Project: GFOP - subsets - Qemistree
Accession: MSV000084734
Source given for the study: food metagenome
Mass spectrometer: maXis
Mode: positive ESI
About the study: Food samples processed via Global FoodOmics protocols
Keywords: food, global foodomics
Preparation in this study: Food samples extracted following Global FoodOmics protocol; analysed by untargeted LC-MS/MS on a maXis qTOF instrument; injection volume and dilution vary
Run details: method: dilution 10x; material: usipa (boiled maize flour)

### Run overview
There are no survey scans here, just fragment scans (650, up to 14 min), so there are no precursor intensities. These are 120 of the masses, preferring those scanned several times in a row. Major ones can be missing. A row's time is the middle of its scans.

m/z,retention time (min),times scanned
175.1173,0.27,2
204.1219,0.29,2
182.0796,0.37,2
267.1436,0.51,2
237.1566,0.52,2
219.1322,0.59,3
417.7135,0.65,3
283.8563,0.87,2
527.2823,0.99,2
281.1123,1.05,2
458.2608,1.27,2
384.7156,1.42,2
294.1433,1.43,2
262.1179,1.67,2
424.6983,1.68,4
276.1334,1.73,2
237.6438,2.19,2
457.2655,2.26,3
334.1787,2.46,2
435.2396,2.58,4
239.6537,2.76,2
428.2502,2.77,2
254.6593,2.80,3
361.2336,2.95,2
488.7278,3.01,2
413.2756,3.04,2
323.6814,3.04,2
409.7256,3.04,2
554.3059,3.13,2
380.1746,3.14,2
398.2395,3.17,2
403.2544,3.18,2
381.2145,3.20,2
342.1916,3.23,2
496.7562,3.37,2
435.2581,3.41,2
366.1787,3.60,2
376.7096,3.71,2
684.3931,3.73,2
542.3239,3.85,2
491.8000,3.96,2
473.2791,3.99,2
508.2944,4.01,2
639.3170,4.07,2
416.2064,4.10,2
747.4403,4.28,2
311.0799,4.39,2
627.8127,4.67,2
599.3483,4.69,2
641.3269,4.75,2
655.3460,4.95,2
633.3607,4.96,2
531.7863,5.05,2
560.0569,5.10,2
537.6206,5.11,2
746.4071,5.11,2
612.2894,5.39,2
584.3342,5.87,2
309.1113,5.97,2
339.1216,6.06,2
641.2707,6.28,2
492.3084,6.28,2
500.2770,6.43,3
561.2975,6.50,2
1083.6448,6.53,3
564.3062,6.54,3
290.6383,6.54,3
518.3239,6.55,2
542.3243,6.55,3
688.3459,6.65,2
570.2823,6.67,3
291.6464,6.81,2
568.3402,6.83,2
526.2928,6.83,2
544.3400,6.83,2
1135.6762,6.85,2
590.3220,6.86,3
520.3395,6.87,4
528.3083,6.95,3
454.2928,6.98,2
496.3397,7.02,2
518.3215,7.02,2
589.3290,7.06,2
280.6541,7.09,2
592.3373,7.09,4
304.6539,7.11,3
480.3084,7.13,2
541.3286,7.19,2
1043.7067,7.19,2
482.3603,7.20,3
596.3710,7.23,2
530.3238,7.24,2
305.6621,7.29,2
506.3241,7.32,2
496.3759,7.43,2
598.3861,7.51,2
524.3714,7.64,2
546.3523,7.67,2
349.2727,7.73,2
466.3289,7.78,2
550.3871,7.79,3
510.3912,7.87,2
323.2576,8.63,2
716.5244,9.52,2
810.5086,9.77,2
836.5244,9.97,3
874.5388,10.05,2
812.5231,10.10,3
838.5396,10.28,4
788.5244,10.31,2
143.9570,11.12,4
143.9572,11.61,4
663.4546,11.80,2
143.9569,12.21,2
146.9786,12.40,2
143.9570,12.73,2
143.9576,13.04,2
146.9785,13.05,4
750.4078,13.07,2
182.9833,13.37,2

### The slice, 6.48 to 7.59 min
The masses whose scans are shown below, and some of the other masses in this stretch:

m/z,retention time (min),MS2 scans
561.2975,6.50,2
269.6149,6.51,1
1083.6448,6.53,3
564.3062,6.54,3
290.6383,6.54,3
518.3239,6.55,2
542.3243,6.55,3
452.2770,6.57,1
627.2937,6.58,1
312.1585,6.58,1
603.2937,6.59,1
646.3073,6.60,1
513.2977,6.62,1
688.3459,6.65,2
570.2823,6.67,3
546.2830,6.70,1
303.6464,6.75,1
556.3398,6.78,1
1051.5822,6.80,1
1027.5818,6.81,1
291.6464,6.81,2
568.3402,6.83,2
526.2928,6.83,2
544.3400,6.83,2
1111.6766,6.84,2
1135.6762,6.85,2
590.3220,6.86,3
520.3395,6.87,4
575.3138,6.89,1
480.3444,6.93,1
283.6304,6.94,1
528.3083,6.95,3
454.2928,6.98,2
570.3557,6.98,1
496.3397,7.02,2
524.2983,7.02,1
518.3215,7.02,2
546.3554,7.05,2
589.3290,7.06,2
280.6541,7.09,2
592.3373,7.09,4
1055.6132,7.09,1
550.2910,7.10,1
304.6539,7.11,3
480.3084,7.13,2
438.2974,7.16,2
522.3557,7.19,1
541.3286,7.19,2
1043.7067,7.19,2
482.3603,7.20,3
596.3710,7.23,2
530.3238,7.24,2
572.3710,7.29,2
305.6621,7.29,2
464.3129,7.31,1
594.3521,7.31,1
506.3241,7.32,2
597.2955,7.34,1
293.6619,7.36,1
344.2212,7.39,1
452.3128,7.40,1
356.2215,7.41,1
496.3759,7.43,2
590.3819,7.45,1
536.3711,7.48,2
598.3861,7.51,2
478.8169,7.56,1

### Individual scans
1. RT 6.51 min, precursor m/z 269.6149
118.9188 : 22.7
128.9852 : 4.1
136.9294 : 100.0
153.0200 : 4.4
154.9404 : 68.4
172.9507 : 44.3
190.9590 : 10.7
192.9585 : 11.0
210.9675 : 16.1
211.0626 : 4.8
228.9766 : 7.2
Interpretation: Reads as inorganic or metal-containing ion. Confidence 0.80.

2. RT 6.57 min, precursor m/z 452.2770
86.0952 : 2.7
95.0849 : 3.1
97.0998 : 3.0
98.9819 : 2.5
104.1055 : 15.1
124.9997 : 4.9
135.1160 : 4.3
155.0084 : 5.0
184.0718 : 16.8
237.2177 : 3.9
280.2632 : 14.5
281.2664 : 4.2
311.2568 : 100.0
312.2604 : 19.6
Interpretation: The ion is C21H43NO7P+. Confidence 1.00. Likely class: Glycerophospholipids.
Assigned peaks: 104.1055 = C5H14NO+; 135.1160 = C10H15+; 155.0084 = C3H8O5P+; 184.0718 = C5H15NO4P+; 311.2568 = C19H35O3+

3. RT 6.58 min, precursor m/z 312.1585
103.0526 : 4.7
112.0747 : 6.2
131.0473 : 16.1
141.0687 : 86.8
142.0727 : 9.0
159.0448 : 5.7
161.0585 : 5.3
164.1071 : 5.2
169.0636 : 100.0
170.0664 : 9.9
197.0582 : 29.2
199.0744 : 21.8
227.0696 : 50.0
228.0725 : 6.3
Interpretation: The ion is C19H22NO3+. Confidence 1.00. Likely class: Benzodioxoles.
Assigned peaks: 103.0526 = C8H7+; 112.0747 = C6H10NO+; 131.0473 = C9H7O+; 141.0687 = C11H9+; 161.0585 = C10H9O2+; 169.0636 = C12H9O+; 197.0582 = C13H9O2+; 199.0744 = C13H11O2+

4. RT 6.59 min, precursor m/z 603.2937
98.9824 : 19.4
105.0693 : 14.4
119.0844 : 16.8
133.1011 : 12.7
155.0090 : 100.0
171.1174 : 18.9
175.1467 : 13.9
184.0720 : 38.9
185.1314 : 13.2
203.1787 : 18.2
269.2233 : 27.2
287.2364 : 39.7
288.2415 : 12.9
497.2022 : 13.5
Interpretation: Low-mass fragments fit 119.0844 C9H11+, 105.0693 C8H9+.

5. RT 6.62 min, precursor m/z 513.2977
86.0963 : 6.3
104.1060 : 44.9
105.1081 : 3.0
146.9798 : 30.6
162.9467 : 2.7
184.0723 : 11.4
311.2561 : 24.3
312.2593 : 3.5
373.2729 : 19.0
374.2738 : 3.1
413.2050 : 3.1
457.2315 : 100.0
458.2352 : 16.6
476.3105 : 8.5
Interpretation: Neutral losses: C4H8 to 457.2315. Low-mass fragments fit 104.1060 C5H14NO+, 86.0963 C5H12N+.

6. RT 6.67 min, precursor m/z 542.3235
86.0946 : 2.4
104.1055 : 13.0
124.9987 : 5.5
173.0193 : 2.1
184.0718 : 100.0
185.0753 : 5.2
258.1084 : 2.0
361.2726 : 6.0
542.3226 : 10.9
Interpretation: lysophosphatidylcholine; LPC 20:5; C28H48NO7P; [M+H]+. Double-bond position and branching are not determined.
Assigned peaks: 104.1055 = C5H14NO+; 124.9987 = C2H6O4P+; 184.0718 = C5H15NO4P+; 542.3226 = C28H49NO7P+ precursor

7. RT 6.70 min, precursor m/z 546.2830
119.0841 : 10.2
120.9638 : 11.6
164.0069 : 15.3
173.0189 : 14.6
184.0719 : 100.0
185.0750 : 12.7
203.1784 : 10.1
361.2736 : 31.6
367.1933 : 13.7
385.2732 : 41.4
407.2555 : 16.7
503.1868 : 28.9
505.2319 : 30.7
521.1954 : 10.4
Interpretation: Probably LPS 20:4, C26H44NO9P, as [M+H]+.

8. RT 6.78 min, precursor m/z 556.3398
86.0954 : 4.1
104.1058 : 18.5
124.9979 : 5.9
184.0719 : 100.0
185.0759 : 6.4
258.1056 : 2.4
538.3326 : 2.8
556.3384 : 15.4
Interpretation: Fragments are those of a lysophosphatidylcholine. Mass fits LPC 21:5, C29H50NO7P, as [M+H]+. The chain is known only by its carbons and double bonds.
Assigned peaks: 86.0954 = C5H12N+; 104.1058 = C5H14NO+; 124.9979 = C2H6O4P+; 184.0719 = C5H15NO4P+; 556.3384 = C29H51NO7P+ precursor

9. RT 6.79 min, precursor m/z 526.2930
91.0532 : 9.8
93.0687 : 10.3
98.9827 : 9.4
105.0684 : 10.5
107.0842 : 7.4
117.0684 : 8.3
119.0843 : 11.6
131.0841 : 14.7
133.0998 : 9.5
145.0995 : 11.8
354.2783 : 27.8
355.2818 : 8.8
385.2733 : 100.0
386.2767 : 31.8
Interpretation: Level 3: LPE 22:6 | C27H44NO7P | [M+H]+. The chain is known only by its carbons and double bonds.
Assigned peaks: 91.0532 = C7H7+; 93.0687 = C7H9+; 98.9827 = H4O4P+; 105.0684 = C8H9+; 107.0842 = C8H11+; 117.0684 = C9H9+; 119.0843 = C9H11+; 131.0841 = C10H11+; 133.0998 = C10H13+; 145.0995 = C11H13+

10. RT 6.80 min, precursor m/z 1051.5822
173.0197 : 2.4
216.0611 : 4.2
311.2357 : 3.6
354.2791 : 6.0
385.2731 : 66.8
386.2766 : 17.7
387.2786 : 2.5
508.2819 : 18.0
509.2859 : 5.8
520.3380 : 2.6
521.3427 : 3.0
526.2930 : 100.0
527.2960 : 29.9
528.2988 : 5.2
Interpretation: Elutes with scan 9, and together they fit one molecule, C27H44NO7P, as [M+H]+ there and [2M+H]+ here. That would make the ion C54H89N2O14P2+.

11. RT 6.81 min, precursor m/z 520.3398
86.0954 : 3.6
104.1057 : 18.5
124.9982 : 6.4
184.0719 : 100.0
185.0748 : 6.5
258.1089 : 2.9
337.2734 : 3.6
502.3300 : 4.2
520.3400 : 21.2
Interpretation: Fragments are those of a lysophosphatidylcholine. Mass fits LPC 18:2, C26H50NO7P, as [M+H]+. Double-bond position and branching are not determined.
Assigned peaks: 104.1057 = C5H14NO+; 124.9982 = C2H6O4P+; 184.0719 = C5H15NO4P+; 520.3400 = C26H51NO7P+ precursor

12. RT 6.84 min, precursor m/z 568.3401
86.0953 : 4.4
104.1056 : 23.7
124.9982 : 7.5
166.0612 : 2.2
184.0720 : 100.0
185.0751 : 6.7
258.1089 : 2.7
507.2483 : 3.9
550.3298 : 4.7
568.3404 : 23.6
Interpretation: Lipid: LPC 22:6 (C30H50NO7P, [M+H]+).
Assigned peaks: 86.0953 = C5H12N+; 104.1056 = C5H14NO+; 124.9982 = C2H6O4P+; 184.0720 = C5H15NO4P+; 568.3404 = C30H51NO7P+ precursor

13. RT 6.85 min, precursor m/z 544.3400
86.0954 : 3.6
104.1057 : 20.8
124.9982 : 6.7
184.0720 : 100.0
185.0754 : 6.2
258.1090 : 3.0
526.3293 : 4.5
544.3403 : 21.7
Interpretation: lysophosphatidylcholine; LPC 20:4; C28H50NO7P; [M+H]+. The chain is known only by its carbons and double bonds.
Assigned peaks: 104.1057 = C5H14NO+; 124.9982 = C2H6O4P+; 184.0720 = C5H15NO4P+; 544.3403 = C28H51NO7P+ precursor

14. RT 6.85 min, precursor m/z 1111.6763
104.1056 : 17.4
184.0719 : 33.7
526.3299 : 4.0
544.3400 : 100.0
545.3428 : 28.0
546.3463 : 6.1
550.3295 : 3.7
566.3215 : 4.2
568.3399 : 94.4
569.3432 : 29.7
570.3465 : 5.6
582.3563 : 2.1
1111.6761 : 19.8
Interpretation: Appears at about the same time as scan 8, and together they fit one molecule, C29H50NO7P, as [M+H]+ there and [2M+H]+ here. So this ion is probably C58H101N2O14P2+.

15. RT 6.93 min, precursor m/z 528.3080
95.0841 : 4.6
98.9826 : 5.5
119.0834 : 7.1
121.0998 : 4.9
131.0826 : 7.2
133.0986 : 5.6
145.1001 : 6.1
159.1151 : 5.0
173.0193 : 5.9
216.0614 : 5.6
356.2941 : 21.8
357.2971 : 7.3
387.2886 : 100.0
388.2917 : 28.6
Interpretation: [M+H]+ of LPE 22:5, C27H46NO7P (rule-based lipid annotation).
Assigned peaks: 95.0841 = C7H11+; 98.9826 = H4O4P+; 119.0834 = C9H11+; 121.0998 = C9H13+; 145.1001 = C11H13+; 159.1151 = C12H15+; 173.0193 = C3H10O6P+; 216.0614 = C5H15NO6P+

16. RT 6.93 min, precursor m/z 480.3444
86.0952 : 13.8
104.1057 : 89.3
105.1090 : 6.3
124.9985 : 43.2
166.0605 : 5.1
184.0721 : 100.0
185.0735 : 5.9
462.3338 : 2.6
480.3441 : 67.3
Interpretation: C24H50NO6P, seen as [M+H]+: LPC O-16:1. The chain is known only by its carbons and double bonds. Compound class: ether lysophosphatidylcholine.
Assigned peaks: 86.0952 = C5H12N+; 104.1057 = C5H14NO+; 124.9985 = C2H6O4P+; 184.0721 = C5H15NO4P+; 480.3441 = C24H51NO6P+ precursor

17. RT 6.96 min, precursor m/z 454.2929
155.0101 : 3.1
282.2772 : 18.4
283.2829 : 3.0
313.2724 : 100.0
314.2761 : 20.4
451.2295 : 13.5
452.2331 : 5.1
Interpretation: LPE 16:0, C21H44NO7P, [M+H]+; lysophosphatidylethanolamine by its class-specific fragments. Branching and the place of the chain on the backbone are not determined.
Assigned peaks: 282.2772 = C18H36NO+; 313.2724 = C19H37O3+

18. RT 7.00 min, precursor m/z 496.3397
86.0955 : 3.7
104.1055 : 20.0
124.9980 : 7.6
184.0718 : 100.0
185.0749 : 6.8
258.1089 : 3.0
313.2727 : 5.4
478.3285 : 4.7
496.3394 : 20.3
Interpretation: lysophosphatidylcholine; LPC 16:0; C24H50NO7P; [M+H]+.
Assigned peaks: 104.1055 = C5H14NO+; 124.9980 = C2H6O4P+; 184.0718 = C5H15NO4P+; 496.3394 = C24H51NO7P+ precursor

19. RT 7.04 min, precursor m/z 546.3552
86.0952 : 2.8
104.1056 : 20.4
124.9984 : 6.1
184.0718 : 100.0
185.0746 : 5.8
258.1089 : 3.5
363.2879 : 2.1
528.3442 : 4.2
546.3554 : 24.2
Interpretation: Lipid: LPC 20:3 (C28H52NO7P, [M+H]+). The chain is known only by its carbons and double bonds.
Assigned peaks: 104.1056 = C5H14NO+; 124.9984 = C2H6O4P+; 184.0718 = C5H15NO4P+; 546.3554 = C28H53NO7P+ precursor

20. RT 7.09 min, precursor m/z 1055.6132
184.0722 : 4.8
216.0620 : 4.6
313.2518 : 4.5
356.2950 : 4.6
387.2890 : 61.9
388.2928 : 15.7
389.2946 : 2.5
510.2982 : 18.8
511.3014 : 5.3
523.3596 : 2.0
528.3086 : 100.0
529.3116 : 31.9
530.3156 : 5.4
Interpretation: Ion formula probably C54H93N2O14P2+. Another ion of the same compound would help confirm this. Some main peaks are unassigned, so the spectrum may be mixed.

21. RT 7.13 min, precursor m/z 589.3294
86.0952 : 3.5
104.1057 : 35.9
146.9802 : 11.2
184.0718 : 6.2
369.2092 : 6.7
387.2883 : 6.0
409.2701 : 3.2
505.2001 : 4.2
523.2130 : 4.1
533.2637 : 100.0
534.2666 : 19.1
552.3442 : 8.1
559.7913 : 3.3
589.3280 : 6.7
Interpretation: Neutral losses: C4H8 to 533.2637. Low-mass fragments fit 104.1057 C5H14NO+.

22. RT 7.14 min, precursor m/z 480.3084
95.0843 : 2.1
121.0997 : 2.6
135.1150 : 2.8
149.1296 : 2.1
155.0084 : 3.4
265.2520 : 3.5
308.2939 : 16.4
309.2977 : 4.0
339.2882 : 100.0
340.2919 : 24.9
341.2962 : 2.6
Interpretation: Lipid: LPE 18:1 (C23H46NO7P, [M+H]+).
Assigned peaks: 339.2882 = C21H39O3+

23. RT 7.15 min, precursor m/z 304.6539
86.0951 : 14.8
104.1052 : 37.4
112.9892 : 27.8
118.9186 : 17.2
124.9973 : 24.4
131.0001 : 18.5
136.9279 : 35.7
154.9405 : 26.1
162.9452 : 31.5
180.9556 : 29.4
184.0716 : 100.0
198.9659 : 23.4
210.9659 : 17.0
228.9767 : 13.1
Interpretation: Low-mass fragments fit 104.1052 C5H14NO+, 86.0951 C5H12N+.

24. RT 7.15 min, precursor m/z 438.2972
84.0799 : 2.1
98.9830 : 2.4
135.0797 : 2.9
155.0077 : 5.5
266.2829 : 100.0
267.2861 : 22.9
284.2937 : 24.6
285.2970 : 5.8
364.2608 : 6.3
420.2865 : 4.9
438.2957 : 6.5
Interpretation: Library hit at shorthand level: LPE O-16:1 | C21H44NO6P | [M+H]+.
Assigned peaks: 84.0799 = C5H10N+; 98.9830 = H4O4P+; 266.2829 = C18H36N+; 284.2937 = C18H38NO+; 438.2957 = C21H45NO6P+ precursor

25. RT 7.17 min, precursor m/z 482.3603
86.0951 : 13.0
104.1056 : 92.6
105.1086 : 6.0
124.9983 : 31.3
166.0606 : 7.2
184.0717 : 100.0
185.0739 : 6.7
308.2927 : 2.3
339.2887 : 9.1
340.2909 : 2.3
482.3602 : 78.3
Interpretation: [M+H]+ of LPC O-16:0, C24H52NO6P; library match, given at the level the spectrum supports.
Assigned peaks: 86.0951 = C5H12N+; 104.1056 = C5H14NO+; 124.9983 = C2H6O4P+; 166.0606 = C5H13NO3P+; 184.0717 = C5H15NO4P+; 482.3602 = C24H53NO6P+ precursor

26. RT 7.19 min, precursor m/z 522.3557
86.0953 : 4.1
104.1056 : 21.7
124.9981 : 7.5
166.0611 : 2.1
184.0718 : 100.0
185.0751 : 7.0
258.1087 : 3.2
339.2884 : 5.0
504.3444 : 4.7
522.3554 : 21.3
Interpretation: Lipid: LPC 18:1 (C26H52NO7P, [M+H]+).
Assigned peaks: 86.0953 = C5H12N+; 104.1056 = C5H14NO+; 124.9981 = C2H6O4P+; 184.0718 = C5H15NO4P+; 522.3554 = C26H53NO7P+ precursor

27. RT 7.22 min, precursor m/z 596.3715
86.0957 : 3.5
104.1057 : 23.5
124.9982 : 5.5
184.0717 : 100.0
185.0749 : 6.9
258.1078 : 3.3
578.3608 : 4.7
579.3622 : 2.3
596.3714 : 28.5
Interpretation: LPC 24:6, C32H54NO7P, [M+H]+; lysophosphatidylcholine by its class-specific fragments. Double-bond position and branching are not determined.
Assigned peaks: 104.1057 = C5H14NO+; 124.9982 = C2H6O4P+; 184.0717 = C5H15NO4P+; 596.3714 = C32H55NO7P+ precursor

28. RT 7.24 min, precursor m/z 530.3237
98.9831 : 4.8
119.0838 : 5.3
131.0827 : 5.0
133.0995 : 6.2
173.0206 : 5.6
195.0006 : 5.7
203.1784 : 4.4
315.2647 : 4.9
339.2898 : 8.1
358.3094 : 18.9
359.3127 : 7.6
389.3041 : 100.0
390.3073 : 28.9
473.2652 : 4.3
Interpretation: Lipid: LPE 22:4 (C27H48NO7P, [M+H]+).
Assigned peaks: 98.9831 = H4O4P+; 119.0838 = C9H11+; 133.0995 = C10H13+; 203.1784 = C15H23+; 315.2647 = C22H35O+

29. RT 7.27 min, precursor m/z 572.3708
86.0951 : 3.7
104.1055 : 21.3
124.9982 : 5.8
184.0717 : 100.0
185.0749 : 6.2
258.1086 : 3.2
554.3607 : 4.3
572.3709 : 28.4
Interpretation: LPC 22:4, C30H54NO7P, [M+H]+; lysophosphatidylcholine by its class-specific fragments.
Assigned peaks: 104.1055 = C5H14NO+; 124.9982 = C2H6O4P+; 184.0717 = C5H15NO4P+; 572.3709 = C30H55NO7P+ precursor

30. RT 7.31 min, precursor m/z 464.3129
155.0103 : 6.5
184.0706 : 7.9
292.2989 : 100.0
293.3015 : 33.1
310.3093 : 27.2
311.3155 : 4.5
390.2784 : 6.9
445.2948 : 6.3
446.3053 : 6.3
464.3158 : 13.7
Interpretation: Likely formula C23H46NO6P ([M+H]+, ion C23H47NO6P+). Confidence 0.99.
Possible structures for C23H46NO6P [M+H]+ (probability): CCCCCC=CCC=CCCCCCCCCNCCOP(=O)(O)OCC(O)CO (in silico) (14%); none of these (86%)
Assigned peaks: 184.0706 = C5H15NO4P+; 292.2989 = C20H38N+; 310.3093 = C20H40NO+

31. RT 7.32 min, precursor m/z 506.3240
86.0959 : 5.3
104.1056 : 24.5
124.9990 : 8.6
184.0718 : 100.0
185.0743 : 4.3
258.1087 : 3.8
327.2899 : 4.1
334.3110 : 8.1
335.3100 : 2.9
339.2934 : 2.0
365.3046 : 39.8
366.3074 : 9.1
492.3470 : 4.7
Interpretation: The ion is C25H49NO7P+. Confidence 0.99. Likely class: Glycerophospholipids.
Assigned peaks: 86.0959 = C5H12N+; 104.1056 = C5H14NO+; 124.9990 = C2H6O4P+; 184.0718 = C5H15NO4P+

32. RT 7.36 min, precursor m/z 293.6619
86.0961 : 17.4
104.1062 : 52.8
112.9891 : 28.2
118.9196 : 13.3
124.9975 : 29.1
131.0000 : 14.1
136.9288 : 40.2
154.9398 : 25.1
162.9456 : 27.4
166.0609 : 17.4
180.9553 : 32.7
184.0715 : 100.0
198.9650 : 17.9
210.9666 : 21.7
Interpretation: Low-mass fragments fit 86.0961 C5H12N+.

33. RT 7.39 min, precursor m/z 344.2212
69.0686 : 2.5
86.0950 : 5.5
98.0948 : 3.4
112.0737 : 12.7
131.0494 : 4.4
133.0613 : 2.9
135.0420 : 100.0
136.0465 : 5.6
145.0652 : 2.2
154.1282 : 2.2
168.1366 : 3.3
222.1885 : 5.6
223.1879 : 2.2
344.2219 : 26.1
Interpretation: [M+H]+, C21H29NO3, O=C(CCCCCCC=Cc1ccc2c(c1)OCO2)N1CCCCC1, Piperolein B [level 2] Isomers are not excluded.
Assigned peaks: 86.0950 = C5H12N+ from *N1CCCCC1; 98.0948 = C6H12N+; 112.0737 = C6H10NO+ from *C(=O)N1CCCCC1; 135.0420 = C8H7O2+; 168.1366 = C10H18NO+ from *CCCCC(=O)N1CCCCC1; 344.2219 = C21H30NO3+ precursor

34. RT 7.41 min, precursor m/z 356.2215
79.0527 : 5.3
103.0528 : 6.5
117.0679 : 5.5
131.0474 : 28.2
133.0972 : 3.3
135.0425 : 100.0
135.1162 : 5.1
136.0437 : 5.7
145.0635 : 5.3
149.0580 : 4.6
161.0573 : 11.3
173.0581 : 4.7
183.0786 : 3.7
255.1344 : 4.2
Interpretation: The ion is C22H30NO3+. Confidence 1.00.
Assigned peaks: 79.0527 = C6H7+; 103.0528 = C8H7+; 117.0679 = C9H9+; 131.0474 = C9H7O+; 135.0425 = C8H7O2+; 135.1162 = C10H15+; 145.0635 = C10H9O+; 149.0580 = C9H9O2+; 161.0573 = C10H9O2+; 173.0581 = C11H9O2+; 255.1344 = C17H19O2+

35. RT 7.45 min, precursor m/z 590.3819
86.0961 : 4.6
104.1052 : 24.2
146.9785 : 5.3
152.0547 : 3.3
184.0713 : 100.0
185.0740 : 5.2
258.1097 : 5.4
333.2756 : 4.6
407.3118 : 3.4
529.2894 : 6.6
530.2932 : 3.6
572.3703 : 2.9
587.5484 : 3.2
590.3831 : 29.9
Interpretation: Likely formula C30H56NO8P ([M+H]+, ion C30H57NO8P+). Confidence 0.96.
Possible structures for C30H56NO8P [M+H]+ (probability): CCCCCc1oc(CCCCCCCCCCC(=O)OCC(O)COP(=O)([O-])OCC[N+](C)(C)C)c(C)c1C (in silico) (13%); CCCCCc1oc(CCCCCCCCCCC(=O)OC(CO)COP(=O)([O-])OCC[N+](C)(C)C)c(C)c1C (in silico) (7%); none of these (80%)
Assigned peaks: 86.0961 = C5H12N+; 104.1052 = C5H14NO+; 184.0713 = C5H15NO4P+; 258.1097 = C15H16NO3+; 333.2756 = C22H37O2+

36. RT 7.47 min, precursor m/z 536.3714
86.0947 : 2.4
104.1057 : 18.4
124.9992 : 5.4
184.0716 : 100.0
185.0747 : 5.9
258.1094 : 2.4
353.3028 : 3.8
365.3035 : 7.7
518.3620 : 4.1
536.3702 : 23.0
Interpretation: lysophosphatidylcholine; LPC 19:1; C27H54NO7P; [M+H]+. The chain is known only by its carbons and double bonds.
Assigned peaks: 104.1057 = C5H14NO+; 124.9992 = C2H6O4P+; 184.0716 = C5H15NO4P+; 536.3702 = C27H55NO7P+ precursor

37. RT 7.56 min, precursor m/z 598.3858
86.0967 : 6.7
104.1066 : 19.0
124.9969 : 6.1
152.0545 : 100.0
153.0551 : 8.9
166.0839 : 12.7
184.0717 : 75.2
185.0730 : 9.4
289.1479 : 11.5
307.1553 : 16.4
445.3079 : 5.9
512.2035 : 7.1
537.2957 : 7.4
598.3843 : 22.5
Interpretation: LPC 24:5, C32H56NO7P, [M+H]+; lysophosphatidylcholine by its class-specific fragments. Double-bond position and branching are not determined.
Assigned peaks: 104.1066 = C5H14NO+; 166.0839 = C9H12NO2+; 184.0717 = C5H15NO4P+; 307.1553 = C20H21NO2+•; 445.3079 = C31H41O2+; 598.3843 = C32H57NO7P+ precursor

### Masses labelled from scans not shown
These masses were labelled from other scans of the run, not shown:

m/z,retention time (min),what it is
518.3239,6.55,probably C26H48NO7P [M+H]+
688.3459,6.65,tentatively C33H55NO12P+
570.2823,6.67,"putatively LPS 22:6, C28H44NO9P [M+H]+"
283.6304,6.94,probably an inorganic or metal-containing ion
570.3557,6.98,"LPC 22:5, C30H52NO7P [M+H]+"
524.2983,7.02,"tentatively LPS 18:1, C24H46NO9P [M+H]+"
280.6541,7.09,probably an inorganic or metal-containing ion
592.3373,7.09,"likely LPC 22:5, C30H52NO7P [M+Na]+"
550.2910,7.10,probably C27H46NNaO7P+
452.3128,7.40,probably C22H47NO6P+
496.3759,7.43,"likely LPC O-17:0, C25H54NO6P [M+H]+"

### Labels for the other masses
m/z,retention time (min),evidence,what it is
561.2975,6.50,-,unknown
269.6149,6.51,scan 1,probably an inorganic or metal-containing ion
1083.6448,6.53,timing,probably [2M+H]+ of the molecule that gives 542.3243 (LPC 20:5)
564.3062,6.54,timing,probably [M+Na]+ of the molecule that gives 542.3243 (LPC 20:5)
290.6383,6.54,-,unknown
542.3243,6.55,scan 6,"LPC 20:5, C28H48NO7P [M+H]+"
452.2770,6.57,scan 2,C21H43NO7P+
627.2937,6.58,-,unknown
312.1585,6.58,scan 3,C19H22NO3+
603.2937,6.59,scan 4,unknown
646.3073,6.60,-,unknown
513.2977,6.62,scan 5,unknown
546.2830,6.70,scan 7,"likely LPS 20:4, C26H44NO9P [M+H]+"
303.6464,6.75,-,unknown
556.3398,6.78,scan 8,"LPC 21:5, C29H50NO7P [M+H]+"
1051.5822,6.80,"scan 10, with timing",probably [2M+H]+ of the molecule that gives 526.2928 (LPE 22:6)
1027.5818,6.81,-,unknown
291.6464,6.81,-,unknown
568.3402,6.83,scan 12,"LPC 22:6, C30H50NO7P [M+H]+"
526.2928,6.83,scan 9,"LPE 22:6, C27H44NO7P [M+H]+"
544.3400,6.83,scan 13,"LPC 20:4, C28H50NO7P [M+H]+"
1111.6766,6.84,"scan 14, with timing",probably [2M+H]+ of the molecule that gives 556.3398 (LPC 21:5)
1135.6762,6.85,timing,probably [2M+H]+ of the molecule that gives 568.3402 (LPC 22:6)
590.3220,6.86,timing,probably [M+Na]+ of the molecule that gives 568.3402 (LPC 22:6)
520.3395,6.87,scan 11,"LPC 18:2, C26H50NO7P [M+H]+"
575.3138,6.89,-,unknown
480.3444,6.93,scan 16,"putatively LPC O-16:1, C24H50NO6P [M+H]+"
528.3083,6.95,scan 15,"LPE 22:5, C27H46NO7P [M+H]+"
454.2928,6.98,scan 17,"LPE 16:0, C21H44NO7P [M+H]+"
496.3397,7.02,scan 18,"LPC 16:0, C24H50NO7P [M+H]+"
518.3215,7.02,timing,probably [M+Na]+ of the molecule that gives 496.3397 (LPC 16:0)
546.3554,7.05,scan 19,"LPC 20:3, C28H52NO7P [M+H]+"
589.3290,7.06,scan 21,unknown
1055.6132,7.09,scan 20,tentatively C54H93N2O14P2+ (the spectrum may be mixed)
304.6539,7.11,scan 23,unknown
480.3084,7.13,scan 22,"LPE 18:1, C23H46NO7P [M+H]+"
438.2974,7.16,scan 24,"putatively LPE O-16:1, C21H44NO6P [M+H]+"
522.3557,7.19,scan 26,"LPC 18:1, C26H52NO7P [M+H]+"
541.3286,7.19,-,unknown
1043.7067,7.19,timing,probably [2M+H]+ of the molecule that gives 522.3557 (LPC 18:1)
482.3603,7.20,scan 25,"putatively LPC O-16:0, C24H52NO6P [M+H]+"
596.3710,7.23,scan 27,"LPC 24:6, C32H54NO7P [M+H]+"
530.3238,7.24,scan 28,"LPE 22:4, C27H48NO7P [M+H]+"
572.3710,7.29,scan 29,"LPC 22:4, C30H54NO7P [M+H]+"
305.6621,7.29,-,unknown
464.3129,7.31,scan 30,probably C23H46NO6P [M+H]+
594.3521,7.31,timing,probably [M+Na]+ of the molecule that gives 572.3710 (LPC 22:4)
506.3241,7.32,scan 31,C25H49NO7P+
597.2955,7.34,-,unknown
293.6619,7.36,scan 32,unknown
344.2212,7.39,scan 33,"putatively Piperolein B, C21H29NO3 [M+H]+"
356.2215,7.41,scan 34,C22H30NO3+
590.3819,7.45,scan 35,probably C30H56NO8P [M+H]+
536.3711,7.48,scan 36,"LPC 19:1, C27H54NO7P [M+H]+"
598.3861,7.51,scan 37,"LPC 24:5, C32H56NO7P [M+H]+"
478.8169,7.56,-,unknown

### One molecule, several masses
- At 6.55 min, 3 masses probably come from one molecule, LPC 20:5 (C28H48NO7P): 542.3243 [M+H]+, 564.3062 [M+Na]+ and 1083.6448 [2M+H]+.
- At 6.78 min, 2 masses probably come from one molecule, LPC 21:5 (C29H50NO7P): 556.3398 [M+H]+ and 1111.6766 [2M+H]+.
- At 6.83 min, 3 masses probably come from one molecule, LPC 22:6 (C30H50NO7P): 568.3402 [M+H]+, 590.3220 [M+Na]+ and 1135.6762 [2M+H]+.
- At 6.83 min, 2 masses probably come from one molecule, LPE 22:6 (C27H44NO7P): 526.2928 [M+H]+ and 1051.5822 [2M+H]+.
- At 7.02 min, 2 masses probably come from one molecule, LPC 16:0 (C24H50NO7P): 496.3397 [M+H]+ and 518.3215 [M+Na]+.
- At 7.19 min, 2 masses probably come from one molecule, LPC 18:1 (C26H52NO7P): 522.3557 [M+H]+ and 1043.7067 [2M+H]+.
- At 7.29 min, 2 masses probably come from one molecule, LPC 22:4 (C30H54NO7P): 572.3710 [M+H]+ and 594.3521 [M+Na]+.